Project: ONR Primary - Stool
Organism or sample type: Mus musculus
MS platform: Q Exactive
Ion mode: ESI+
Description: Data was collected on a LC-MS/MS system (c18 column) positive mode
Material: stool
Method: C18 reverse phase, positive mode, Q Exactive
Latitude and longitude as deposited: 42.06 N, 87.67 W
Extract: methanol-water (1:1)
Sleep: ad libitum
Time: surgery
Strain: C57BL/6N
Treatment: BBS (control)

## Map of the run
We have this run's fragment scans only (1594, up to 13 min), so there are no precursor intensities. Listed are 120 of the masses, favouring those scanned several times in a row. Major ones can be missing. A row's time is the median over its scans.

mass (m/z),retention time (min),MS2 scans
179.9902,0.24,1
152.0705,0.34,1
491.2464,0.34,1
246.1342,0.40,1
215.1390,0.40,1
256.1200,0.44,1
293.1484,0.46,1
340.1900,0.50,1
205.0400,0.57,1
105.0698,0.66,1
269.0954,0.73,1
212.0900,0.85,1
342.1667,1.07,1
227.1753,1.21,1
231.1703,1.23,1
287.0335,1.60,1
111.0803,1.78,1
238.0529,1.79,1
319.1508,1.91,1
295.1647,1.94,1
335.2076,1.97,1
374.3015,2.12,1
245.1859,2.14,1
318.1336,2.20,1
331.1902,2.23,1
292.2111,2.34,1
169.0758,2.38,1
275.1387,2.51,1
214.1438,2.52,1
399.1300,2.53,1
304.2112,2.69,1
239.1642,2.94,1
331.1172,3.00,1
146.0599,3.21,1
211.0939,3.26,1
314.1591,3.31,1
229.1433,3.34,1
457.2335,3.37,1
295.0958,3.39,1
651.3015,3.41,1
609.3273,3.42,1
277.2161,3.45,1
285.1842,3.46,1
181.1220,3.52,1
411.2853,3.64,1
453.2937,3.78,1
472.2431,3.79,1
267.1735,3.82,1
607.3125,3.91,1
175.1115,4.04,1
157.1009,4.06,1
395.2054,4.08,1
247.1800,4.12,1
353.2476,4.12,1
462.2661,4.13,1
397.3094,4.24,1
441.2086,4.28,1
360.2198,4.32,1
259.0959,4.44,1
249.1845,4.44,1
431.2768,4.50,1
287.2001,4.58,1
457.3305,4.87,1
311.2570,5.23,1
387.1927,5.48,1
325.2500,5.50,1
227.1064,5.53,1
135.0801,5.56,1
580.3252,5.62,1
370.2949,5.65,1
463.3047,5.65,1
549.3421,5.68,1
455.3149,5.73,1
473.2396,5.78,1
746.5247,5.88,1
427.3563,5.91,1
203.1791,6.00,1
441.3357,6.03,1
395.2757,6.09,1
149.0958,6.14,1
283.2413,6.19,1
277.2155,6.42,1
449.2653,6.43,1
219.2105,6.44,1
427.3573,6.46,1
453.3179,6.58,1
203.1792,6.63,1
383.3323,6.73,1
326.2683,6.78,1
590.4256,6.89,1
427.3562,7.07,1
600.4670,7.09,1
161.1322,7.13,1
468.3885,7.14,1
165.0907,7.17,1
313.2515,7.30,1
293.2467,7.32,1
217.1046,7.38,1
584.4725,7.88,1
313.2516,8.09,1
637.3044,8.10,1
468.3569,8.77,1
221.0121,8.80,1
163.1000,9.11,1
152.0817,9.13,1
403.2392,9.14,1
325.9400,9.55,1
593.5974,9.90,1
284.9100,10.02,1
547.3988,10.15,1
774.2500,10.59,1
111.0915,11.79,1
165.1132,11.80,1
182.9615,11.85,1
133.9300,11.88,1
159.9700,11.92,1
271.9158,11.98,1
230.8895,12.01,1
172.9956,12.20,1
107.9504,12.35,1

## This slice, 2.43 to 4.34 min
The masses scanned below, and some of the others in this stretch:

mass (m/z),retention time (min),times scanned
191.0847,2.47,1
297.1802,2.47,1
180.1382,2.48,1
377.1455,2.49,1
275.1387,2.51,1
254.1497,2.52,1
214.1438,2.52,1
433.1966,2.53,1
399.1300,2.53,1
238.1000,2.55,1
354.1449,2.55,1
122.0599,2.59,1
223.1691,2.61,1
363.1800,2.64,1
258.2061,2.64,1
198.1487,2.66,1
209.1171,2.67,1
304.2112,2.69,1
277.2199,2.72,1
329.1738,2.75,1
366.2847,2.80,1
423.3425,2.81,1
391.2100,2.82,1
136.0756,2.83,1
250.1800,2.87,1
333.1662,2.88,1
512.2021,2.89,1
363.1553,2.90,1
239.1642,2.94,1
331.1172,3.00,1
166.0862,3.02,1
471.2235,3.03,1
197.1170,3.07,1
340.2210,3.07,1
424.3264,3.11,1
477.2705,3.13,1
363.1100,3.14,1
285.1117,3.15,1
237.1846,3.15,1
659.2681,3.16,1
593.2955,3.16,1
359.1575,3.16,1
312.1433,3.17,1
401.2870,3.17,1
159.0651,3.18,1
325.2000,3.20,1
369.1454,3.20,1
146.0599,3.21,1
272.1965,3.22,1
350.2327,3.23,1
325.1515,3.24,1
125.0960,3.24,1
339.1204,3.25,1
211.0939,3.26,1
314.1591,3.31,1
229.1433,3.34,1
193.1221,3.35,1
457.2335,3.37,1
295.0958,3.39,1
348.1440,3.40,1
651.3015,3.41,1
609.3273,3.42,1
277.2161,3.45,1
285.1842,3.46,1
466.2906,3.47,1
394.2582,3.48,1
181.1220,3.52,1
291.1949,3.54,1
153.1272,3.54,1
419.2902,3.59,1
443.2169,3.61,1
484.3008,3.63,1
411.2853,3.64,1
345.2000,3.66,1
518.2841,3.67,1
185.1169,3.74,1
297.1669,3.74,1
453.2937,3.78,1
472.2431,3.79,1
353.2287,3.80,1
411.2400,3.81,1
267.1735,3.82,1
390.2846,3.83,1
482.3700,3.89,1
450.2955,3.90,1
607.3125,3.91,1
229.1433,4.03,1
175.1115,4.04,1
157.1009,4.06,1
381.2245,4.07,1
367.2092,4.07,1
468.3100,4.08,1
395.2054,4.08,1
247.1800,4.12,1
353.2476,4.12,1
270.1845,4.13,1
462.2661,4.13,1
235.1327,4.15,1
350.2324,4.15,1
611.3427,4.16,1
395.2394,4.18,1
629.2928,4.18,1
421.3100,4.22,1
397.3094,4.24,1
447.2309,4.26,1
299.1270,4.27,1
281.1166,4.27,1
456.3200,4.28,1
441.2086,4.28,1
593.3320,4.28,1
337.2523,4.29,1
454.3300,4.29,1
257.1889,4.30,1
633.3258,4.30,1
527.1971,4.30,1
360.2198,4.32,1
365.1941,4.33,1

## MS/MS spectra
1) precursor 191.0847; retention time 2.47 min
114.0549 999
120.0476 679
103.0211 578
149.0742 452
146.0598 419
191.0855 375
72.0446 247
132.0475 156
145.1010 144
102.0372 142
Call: C7H15N2O2S+; most likely C7H14N2O2S as [M+H]+. No structure assigned. Likely class: Carboxylic acids and derivatives.
Fragment ions: 72.0446 C3H6NO+; 102.0372 C4H8NS+; 103.0211 C4H7OS+; 114.0549 C5H8NO2+; 120.0476 C4H10NOS+; 132.0475 C5H10NOS+; 149.0742 C5H13N2OS+; 191.0855 precursor
Possible structures for C7H14N2O2S [M+H]+ (probability): S-[2-(3-aminopropanoylamino)ethyl] ethanethioate, CC(=O)SCCNC(=O)CCN, p=0.38; CC(=O)NCCC(=O)SCCN (in silico), p=0.04; other, p=0.58

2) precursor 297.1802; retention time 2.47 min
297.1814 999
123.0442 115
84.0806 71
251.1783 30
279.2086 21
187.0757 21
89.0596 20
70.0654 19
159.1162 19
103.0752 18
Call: Best ion formula, uncertain: C15H25N2O4+.
Fragment ions: 70.0654 C4H8N+; 84.0806 C5H10N+; 103.0752 C5H11O2+; 123.0442 C7H7O2+; 159.1162 C12H15+; 187.0757 C12H11O2+; 297.1814 precursor

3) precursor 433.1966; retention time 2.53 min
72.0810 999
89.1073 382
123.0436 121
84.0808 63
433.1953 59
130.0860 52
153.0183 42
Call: Candidate ion formulas, none certain: C22H29N2O7+ 0.77. If right, neutral C22H28N2O7, [M+H]+. Under C22H29N2O7+: assigned product ions: 153.0183 C7H5O4+, 130.0860 C6H12NO2+, 123.0436 C7H7O2+, 89.1073 C4H13N2+, 84.0808 C5H10N+, 72.0810 C4H10N+. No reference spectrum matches.

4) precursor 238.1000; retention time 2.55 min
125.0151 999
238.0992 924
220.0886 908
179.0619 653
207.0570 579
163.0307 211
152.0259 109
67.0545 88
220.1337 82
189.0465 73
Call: [M+H]+, C13H16ClNO, O=C1CCCCC1(NC)c1ccccc1Cl, Ketamine [level 2]. Class: Benzenoids > Benzene and substituted derivatives.
Fragment ions: 67.0545 C5H7+; 125.0151 C7H6Cl+ chlorobenzyl; 152.0259 C8H7ClN+; 163.0307 C10H8Cl+; 179.0619 C11H12Cl+; 189.0465 C12H10Cl+; 207.0570 C12H12ClO+; 220.0886 C13H15ClN+; 238.0992 precursor

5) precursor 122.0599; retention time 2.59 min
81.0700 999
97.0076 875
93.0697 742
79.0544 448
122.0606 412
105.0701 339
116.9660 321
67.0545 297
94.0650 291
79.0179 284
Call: Ion formula C7H8NO+; adduct and structure open.

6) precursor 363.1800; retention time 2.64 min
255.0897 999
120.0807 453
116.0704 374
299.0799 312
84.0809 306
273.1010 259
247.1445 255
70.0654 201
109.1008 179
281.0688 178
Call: Small ions: 120.0807 C8H10N+, 116.0704 C5H10NO2+, 109.1008 C8H13+, 84.0809 C5H10N+, 70.0654 C4H8N+. No formula scored well. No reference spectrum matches.

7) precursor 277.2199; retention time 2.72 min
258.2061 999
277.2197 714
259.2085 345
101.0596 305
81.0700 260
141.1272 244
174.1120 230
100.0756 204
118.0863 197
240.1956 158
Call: C14H30NO4+; most likely C14H29NO4 as [M+H]+. No structure assigned. The selected precursor is its M+1 isotope peak.

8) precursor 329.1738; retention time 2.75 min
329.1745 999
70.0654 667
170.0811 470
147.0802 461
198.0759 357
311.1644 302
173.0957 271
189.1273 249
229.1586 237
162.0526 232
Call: Mass differences fit H2O to 311.1644. Small ions: 70.0654 C4H8N+. No formula scored well. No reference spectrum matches.

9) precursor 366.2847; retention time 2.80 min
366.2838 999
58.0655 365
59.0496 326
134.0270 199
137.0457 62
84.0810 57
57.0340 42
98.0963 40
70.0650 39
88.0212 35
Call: C18H40NO6+; most likely C18H39NO6 as [M+H]+. No structure assigned. A better scan would help confirm this.
Fragment ions: 57.0340 C3H5O+; 58.0655 C3H8N+; 59.0496 C3H7O+; 70.0650 C4H8N+; 84.0810 C5H10N+; 98.0963 C6H12N+; 366.2838 precursor

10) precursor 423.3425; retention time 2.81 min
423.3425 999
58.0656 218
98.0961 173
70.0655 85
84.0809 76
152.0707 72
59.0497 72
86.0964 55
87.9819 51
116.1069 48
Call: Small ions: 152.0707 C8H10NO2+, 116.1069 C6H14NO+, 98.0961 C6H12N+, 86.0964 C5H12N+, 84.0809 C5H10N+, 70.0655 C4H8N+, 59.0497 C3H7O+, 58.0656 C3H8N+. Candidate ion formulas, none certain: C21H47N2O6+ 0.20. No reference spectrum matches.

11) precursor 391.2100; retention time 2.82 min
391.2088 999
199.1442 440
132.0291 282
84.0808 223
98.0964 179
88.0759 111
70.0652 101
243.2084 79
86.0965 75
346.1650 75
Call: Small ions: 98.0964 C6H12N+, 88.0759 C4H10NO+, 86.0965 C5H12N+, 84.0808 C5H10N+, 70.0652 C4H8N+. No formula scored well. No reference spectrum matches.

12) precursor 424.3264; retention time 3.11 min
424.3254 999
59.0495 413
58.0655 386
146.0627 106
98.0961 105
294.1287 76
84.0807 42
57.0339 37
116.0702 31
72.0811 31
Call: Candidate ion formulas, none certain: C21H46NO7+ 0.60. Under C21H46NO7+: fragment formulas: 59.0495 C3H7O+, 57.0339 C3H5O+. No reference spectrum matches.

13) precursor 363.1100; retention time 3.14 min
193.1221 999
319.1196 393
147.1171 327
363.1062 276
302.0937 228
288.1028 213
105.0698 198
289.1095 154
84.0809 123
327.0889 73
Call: Mass differences fit CO2 to 319.1196, C2H2O3 to 289.1095. Small ions: 147.1171 C11H15+, 105.0698 C8H9+, 84.0809 C5H10N+. Candidate ion formulas, none certain: C18H20ClN2O4+ 0.19. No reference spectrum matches.

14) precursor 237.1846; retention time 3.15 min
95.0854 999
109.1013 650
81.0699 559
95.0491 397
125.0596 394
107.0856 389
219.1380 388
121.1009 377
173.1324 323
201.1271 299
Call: Small ions: 125.0596 C7H9O2+, 121.1009 C9H13+, 109.1013 C8H13+, 107.0856 C8H11+, 95.0854 C7H11+, 95.0491 C6H7O+, 81.0699 C6H9+. No formula scored well. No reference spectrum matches.

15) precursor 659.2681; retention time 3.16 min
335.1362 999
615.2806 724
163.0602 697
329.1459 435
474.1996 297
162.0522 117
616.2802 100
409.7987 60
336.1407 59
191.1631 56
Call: Best ion formula, uncertain: C33H40N4NaO9+. Likely class: Tetrapyrroles and derivatives.
Fragment ions: 162.0522 C7H9NNaO2+; 163.0602 C6H11O5+; 191.1631 C10H23O3+; 474.1996 C25H29N3NaO5+; 615.2806 C32H40N4NaO7+

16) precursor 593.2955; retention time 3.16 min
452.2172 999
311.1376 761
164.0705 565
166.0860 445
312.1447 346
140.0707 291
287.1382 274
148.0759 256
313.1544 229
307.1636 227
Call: C32H41N4O7+; most likely C32H40N4O7 as [M+H]+. No structure assigned. Likely class: Tetrapyrroles and derivatives.
Fragment ions: 140.0707 C7H10NO2+; 148.0759 C9H10NO+; 164.0705 C9H10NO2+; 166.0860 C9H12NO2+; 287.1382 C16H19N2O3+; 307.1636 C16H23N2O4+; 311.1376 C18H19N2O3+; 312.1447 C15H22NO6+; 313.1544 C18H21N2O3+; 452.2172 C25H30N3O5+

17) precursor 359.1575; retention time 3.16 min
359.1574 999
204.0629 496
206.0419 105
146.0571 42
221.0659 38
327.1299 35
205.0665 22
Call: Best ion formula, uncertain: C17H24N2NaO5+.
Fragment ions: 146.0571 C7H9NNaO+; 204.0629 C9H11NNaO3+; 206.0419 C8H9NNaO4+; 327.1299 C16H20N2NaO4+; 359.1574 precursor

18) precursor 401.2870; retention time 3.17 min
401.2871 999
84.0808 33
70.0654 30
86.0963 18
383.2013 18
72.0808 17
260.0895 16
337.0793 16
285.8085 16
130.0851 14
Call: Best ion formula, uncertain: C18H37N6O4+. The call may need more than this one scan.
Fragment ions: 70.0654 C4H8N+; 72.0808 C4H10N+; 84.0808 C5H10N+; 86.0963 C5H12N+; 401.2871 precursor

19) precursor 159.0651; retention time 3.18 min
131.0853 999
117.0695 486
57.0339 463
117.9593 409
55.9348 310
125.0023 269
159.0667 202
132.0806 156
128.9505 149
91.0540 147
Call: Best ion formula, uncertain: C7H11O4+. A better scan would help confirm this.

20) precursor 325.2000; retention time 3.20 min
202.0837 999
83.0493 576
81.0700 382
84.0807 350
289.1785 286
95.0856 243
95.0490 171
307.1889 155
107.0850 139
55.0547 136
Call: Mass differences fit H2O to 307.1889, 2 H2O to 289.1785. Small ions: 107.0850 C8H11+, 95.0856 C7H11+, 95.0490 C6H7O+, 84.0807 C5H10N+, 83.0493 C5H7O+, 81.0700 C6H9+, 55.0547 C4H7+. No formula scored well. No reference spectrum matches.

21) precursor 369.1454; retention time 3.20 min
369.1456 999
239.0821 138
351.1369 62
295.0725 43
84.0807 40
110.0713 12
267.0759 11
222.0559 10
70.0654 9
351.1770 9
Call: Small ions: 110.0713 C5H8N3+, 84.0807 C5H10N+, 70.0654 C4H8N+. No formula scored well. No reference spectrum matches.

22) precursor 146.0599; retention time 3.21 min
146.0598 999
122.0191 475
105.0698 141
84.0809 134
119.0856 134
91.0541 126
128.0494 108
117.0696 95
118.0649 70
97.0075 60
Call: Ion formula C9H8NO+; adduct and structure open.

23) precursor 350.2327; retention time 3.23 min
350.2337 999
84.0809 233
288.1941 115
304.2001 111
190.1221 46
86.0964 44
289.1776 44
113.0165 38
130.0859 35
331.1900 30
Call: Best ion formula, uncertain: C20H32NO4+.
Fragment ions: 84.0809 C5H10N+; 86.0964 C5H12N+; 130.0859 C6H12NO2+; 190.1221 C12H16NO+; 350.2337 precursor

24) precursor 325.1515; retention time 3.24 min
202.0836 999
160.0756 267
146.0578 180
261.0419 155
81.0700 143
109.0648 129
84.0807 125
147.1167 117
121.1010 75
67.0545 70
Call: Small ions: 147.1167 C11H15+, 121.1010 C9H13+, 109.0648 C7H9O+, 84.0807 C5H10N+, 81.0700 C6H9+, 67.0545 C5H7+. No formula scored well. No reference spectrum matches.

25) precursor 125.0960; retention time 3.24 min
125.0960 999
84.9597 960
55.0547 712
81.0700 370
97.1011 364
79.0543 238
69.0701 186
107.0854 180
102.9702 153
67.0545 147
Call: C8H13O+; most likely C8H12O as [M+H]+. No structure assigned.
Fragment ions: 55.0547 C4H7+; 67.0545 C5H7+; 69.0701 C5H9+; 79.0543 C6H7+; 81.0700 C6H9+; 97.1011 C7H13+; 107.0854 C8H11+; 125.0960 precursor

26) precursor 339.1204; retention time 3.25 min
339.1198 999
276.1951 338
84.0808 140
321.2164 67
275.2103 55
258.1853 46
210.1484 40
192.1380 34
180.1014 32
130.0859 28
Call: Small ions: 84.0808 C5H10N+. No formula scored well. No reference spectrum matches.

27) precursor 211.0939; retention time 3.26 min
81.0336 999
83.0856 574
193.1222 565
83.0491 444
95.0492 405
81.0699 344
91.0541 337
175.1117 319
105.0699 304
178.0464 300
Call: Best ion formula, uncertain: C9H16NaO4+.
Fragment ions: 81.0336 C5H5O+; 81.0699 C6H9+; 83.0491 C5H7O+; 83.0856 C6H11+; 91.0541 C7H7+; 95.0492 C6H7O+; 105.0699 C8H9+
Possible structures for C9H16O4 [M+Na]+ (probability): Azelaic acid, O=C(O)CCCCCCCC(=O)O, p=0.27; Suberic acid monomethyl ester, COC(=O)CCCCCCC(=O)O, p=0.04; other, p=0.69

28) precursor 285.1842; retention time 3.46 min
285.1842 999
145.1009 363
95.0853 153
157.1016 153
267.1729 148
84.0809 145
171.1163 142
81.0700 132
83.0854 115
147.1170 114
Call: Mass differences fit H2O to 267.1729. Small ions: 171.1163 C13H15+, 157.1016 C12H13+, 147.1170 C11H15+, 145.1009 C11H13+, 95.0853 C7H11+, 84.0809 C5H10N+, 83.0854 C6H11+, 81.0700 C6H9+. No formula scored well. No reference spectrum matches.

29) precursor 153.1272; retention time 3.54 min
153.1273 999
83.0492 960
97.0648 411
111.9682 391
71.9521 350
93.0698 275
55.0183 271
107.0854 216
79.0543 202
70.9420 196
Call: [M+H]+ of C10H16O; a weak lead is 2,4-Decadienal, CCCCCC=CC=CC=O or something close to it.
Fragment ions: 55.0183 C3H3O+; 79.0543 C6H7+; 83.0492 C5H7O+; 93.0698 C7H9+; 97.0648 C6H9O+; 107.0854 C8H11+; 153.1273 precursor

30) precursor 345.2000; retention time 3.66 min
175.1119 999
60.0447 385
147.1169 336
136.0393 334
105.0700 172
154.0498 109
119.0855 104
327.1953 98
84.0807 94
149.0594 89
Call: Small ions: 154.0498 C7H8NO3+, 147.1169 C11H15+, 119.0855 C9H11+, 105.0700 C8H9+, 84.0807 C5H10N+, 60.0447 C2H6NO+. Candidate ion formulas, none certain: C16H29N2O6+ 0.10. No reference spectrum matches.

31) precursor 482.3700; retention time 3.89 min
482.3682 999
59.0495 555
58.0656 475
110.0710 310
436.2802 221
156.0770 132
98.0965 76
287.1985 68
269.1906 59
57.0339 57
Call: Small ions: 110.0710 C5H8N3+, 98.0965 C6H12N+, 59.0495 C3H7O+, 58.0656 C3H8N+, 57.0339 C3H5O+. No formula scored well. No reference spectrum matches.

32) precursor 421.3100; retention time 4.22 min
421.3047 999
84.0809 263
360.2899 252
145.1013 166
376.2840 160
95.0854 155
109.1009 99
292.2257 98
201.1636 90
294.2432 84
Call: Small ions: 145.1013 C11H13+, 109.1009 C8H13+, 95.0854 C7H11+, 84.0809 C5H10N+. No formula scored well. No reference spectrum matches.

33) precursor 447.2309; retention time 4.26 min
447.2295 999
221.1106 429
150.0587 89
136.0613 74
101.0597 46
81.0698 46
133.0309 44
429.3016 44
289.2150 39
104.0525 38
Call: Small ions: 101.0597 C5H9O2+, 81.0698 C6H9+. Candidate ion formulas, none certain: C24H35N2O4S+ 0.15. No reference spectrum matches.

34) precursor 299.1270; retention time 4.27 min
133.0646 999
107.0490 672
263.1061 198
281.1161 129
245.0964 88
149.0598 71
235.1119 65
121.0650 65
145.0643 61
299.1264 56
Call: [M+H]+ of Enterolactone (C18H18O4); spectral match. O=C1OCC(Cc2cccc(O)c2)C1Cc1cccc(O)c1.
Fragment ions: 107.0490 C7H7O+ from *Cc1cccc(O)c1; 121.0650 C8H9O+; 133.0646 C9H9O+; 145.0643 C10H9O+; 149.0598 C9H9O2+; 235.1119 C17H15O+; 245.0964 C18H13O+; 263.1061 C18H15O2+; 281.1161 C18H17O3+; 299.1264 precursor

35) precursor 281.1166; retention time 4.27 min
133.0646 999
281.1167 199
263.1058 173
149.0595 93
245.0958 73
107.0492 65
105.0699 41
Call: Appears at about the same time as scan 34, and together they fit one molecule, C18H18O4, as [M+H]+ there and [M+H-H2O]+ here. The ion is then C18H17O3+.
Fragment ions: 105.0699 C8H9+; 107.0492 C7H7O+; 133.0646 C9H9O+; 149.0595 C9H9O2+; 245.0958 C18H13O+; 263.1058 C18H15O2+; 281.1167 precursor

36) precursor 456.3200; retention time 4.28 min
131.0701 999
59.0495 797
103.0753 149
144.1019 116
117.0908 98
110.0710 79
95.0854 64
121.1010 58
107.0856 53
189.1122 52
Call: Small ions: 144.1019 C7H14NO2+, 131.0701 C6H11O3+, 121.1010 C9H13+, 117.0908 C6H13O2+, 110.0710 C5H8N3+, 107.0856 C8H11+, 103.0753 C5H11O2+, 95.0854 C7H11+, 59.0495 C3H7O+. No formula scored well. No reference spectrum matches.

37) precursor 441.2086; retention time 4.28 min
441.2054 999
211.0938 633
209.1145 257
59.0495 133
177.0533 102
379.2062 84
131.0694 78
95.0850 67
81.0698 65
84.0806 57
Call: Small ions: 95.0850 C7H11+, 84.0806 C5H10N+, 81.0698 C6H9+, 59.0495 C3H7O+. No formula scored well. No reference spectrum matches.

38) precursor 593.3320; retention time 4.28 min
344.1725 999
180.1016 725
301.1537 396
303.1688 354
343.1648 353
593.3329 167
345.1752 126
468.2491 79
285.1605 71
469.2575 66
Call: Tentatively Urobilinogen, CCC1=C(C)C(Cc2[nH]c(Cc3[nH]c(CC4NC(=O)C(C)=C4CC)c(C)c3CCC(=O)O)c(CCC(=O)O)c2C)NC1=O (C33H44N4O6, [M+H]+).
Fragment ions: 180.1016 C10H14NO2+; 285.1605 C17H21N2O2+; 301.1537 C17H21N2O3+; 303.1688 C17H23N2O3+; 343.1648 C19H23N2O4+; 344.1725 C19H24N2O4+•; 468.2491 C26H34N3O5+; 469.2575 C28H37O6+; 593.3329 precursor
Possible structures for C33H44N4O6 [M+H]+ (probability): Urobilinogen, CCC1=C(C)C(Cc2[nH]c(Cc3[nH]c(CC4NC(=O)C(C)=C4CC)c(C)c3CCC(=O)O)c(CCC(=O)O)c2C)NC1=O, p=0.59; CCC=C(C)C(Cc1[nH]c(C=C2N=C(CC3NC(=O)C(C)=C3CC)C(C)=C2CCC(=O)O)c(CCC(=O)O)c1C)NC=O, p=0.05; other, p=0.36

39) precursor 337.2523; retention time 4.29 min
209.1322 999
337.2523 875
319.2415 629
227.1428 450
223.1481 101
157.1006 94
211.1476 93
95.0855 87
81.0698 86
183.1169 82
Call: Best ion formula, uncertain: C24H33O+.
Fragment ions: 81.0698 C6H9+; 95.0855 C7H11+; 157.1006 C12H13+; 183.1169 C14H15+; 209.1322 C16H17+; 211.1476 C16H19+; 223.1481 C17H19+; 227.1428 C16H19O+; 319.2415 C24H31+; 337.2523 precursor

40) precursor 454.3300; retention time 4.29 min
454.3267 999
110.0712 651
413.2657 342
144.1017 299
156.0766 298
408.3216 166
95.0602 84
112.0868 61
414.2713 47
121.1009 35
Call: Small ions: 156.0766 C6H10N3O2+, 144.1017 C7H14NO2+, 121.1009 C9H13+, 112.0868 C5H10N3+, 110.0712 C5H8N3+, 95.0602 C5H7N2+. No formula scored well. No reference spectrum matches.

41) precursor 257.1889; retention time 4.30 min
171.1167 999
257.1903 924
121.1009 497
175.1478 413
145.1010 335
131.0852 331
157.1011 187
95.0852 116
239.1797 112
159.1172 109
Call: Ion formula C18H25O+; adduct and structure open.
Fragment ions: 95.0852 C7H11+; 121.1009 C9H13+; 131.0852 C10H11+; 145.1010 C11H13+; 157.1011 C12H13+; 159.1172 C12H15+; 171.1167 C13H15+; 175.1478 C13H19+; 239.1797 C18H23+; 257.1903 precursor

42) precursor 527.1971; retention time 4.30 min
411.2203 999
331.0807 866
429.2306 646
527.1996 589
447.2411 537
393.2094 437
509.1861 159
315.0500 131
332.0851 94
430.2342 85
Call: Mass differences fit H2O to 509.1861, SO3 to 447.2411. No formula scored well. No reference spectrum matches.

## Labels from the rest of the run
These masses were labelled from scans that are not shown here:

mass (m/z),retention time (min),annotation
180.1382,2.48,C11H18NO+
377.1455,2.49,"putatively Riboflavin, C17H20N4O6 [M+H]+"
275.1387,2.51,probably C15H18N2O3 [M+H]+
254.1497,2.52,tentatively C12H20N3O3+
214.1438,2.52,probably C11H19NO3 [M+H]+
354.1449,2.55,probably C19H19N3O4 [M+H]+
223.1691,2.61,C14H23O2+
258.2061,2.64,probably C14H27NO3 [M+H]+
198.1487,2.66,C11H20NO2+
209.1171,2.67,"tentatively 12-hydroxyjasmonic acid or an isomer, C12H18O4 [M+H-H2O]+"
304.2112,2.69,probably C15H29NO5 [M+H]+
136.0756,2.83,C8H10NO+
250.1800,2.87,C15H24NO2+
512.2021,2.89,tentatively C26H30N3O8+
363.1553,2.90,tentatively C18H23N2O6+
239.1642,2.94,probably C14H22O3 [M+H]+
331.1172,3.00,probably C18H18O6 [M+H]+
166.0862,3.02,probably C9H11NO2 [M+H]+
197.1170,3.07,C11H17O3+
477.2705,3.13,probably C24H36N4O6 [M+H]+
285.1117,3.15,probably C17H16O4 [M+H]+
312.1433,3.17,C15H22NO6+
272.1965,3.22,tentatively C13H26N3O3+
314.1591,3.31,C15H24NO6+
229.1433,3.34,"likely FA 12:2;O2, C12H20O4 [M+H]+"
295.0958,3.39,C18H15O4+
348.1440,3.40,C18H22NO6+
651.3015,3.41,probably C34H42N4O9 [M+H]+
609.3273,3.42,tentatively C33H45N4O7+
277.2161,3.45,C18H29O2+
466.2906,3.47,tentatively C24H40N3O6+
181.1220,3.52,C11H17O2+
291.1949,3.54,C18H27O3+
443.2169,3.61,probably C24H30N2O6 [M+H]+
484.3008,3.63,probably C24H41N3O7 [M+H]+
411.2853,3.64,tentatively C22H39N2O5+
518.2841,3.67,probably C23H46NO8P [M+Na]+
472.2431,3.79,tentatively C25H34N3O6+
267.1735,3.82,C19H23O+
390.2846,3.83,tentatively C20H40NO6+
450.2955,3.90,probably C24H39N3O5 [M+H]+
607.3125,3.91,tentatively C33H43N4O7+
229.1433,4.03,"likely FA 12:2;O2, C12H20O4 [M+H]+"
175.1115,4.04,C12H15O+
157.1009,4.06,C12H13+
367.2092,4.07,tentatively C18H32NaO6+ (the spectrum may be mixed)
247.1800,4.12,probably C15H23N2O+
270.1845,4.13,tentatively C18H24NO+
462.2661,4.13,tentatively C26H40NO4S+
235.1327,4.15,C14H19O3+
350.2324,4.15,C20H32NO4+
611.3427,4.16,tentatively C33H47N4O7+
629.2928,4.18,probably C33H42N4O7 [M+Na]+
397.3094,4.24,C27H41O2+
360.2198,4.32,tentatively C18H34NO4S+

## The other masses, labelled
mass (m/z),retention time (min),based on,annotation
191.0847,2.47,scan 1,probably C7H14N2O2S [M+H]+
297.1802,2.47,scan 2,tentatively C15H25N2O4+
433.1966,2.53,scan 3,not assigned
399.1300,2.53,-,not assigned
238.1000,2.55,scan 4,"putatively Ketamine, C13H16ClNO [M+H]+"
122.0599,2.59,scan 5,probably C7H8NO+
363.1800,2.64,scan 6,not assigned
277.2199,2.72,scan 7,perhaps an isotope peak of C14H30NO4+
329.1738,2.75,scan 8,not assigned
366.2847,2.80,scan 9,probably C18H39NO6 [M+H]+
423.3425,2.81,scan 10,not assigned
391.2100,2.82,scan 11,not assigned
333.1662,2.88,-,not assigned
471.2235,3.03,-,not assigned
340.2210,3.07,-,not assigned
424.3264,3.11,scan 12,not assigned
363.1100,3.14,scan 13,not assigned
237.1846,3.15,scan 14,not assigned
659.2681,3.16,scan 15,tentatively C33H40N4NaO9+
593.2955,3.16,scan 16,probably C32H40N4O7 [M+H]+
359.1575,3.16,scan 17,tentatively C17H24N2NaO5+
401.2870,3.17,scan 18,tentatively C18H37N6O4+
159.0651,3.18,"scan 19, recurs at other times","tentatively C7H11O4+ (perhaps background, or a peak's tail)"
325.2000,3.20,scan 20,not assigned
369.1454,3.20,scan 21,not assigned
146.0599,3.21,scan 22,probably C9H8NO+
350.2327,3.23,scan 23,tentatively C20H32NO4+
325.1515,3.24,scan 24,not assigned
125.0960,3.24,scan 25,probably C8H12O [M+H]+
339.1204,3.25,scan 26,not assigned
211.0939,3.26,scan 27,tentatively C9H16NaO4+
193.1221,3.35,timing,probably [M+H-2H2O]+ of the molecule that gives 229.1433 (likely FA 12:2;O2)
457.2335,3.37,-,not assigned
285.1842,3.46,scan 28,not assigned
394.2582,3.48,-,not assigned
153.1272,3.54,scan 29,"tentatively 2,4-Decadienal or an isomer, C10H16O [M+H]+"
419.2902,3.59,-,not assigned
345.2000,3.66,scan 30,not assigned
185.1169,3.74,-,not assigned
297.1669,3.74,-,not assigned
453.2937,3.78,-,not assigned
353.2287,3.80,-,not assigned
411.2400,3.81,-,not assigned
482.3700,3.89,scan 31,not assigned
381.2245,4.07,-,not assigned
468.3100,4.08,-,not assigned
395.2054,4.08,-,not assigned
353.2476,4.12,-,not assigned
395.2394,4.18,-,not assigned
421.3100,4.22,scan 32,not assigned
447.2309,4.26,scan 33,not assigned
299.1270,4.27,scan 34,"putatively Enterolactone, C18H18O4 [M+H]+"
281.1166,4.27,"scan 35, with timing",probably [M+H-H2O]+ of the molecule that gives 299.1270 (putatively Enterolactone)
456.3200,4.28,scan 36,not assigned
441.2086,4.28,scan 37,not assigned
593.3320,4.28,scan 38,"tentatively Urobilinogen, C33H44N4O6 [M+H]+"
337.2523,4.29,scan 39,tentatively C24H33O+
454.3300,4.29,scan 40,not assigned
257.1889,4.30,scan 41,C18H25O+
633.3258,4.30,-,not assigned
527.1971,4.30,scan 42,not assigned
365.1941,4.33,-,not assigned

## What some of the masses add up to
- At 3.34 min, 2 masses probably come from one molecule, likely FA 12:2;O2 (C12H20O4): 229.1433 [M+H]+ and 193.1221 [M+H-2H2O]+.
- At 4.27 min, 2 masses probably come from one molecule, putatively Enterolactone (C18H18O4): 299.1270 [M+H]+ and 281.1166 [M+H-H2O]+.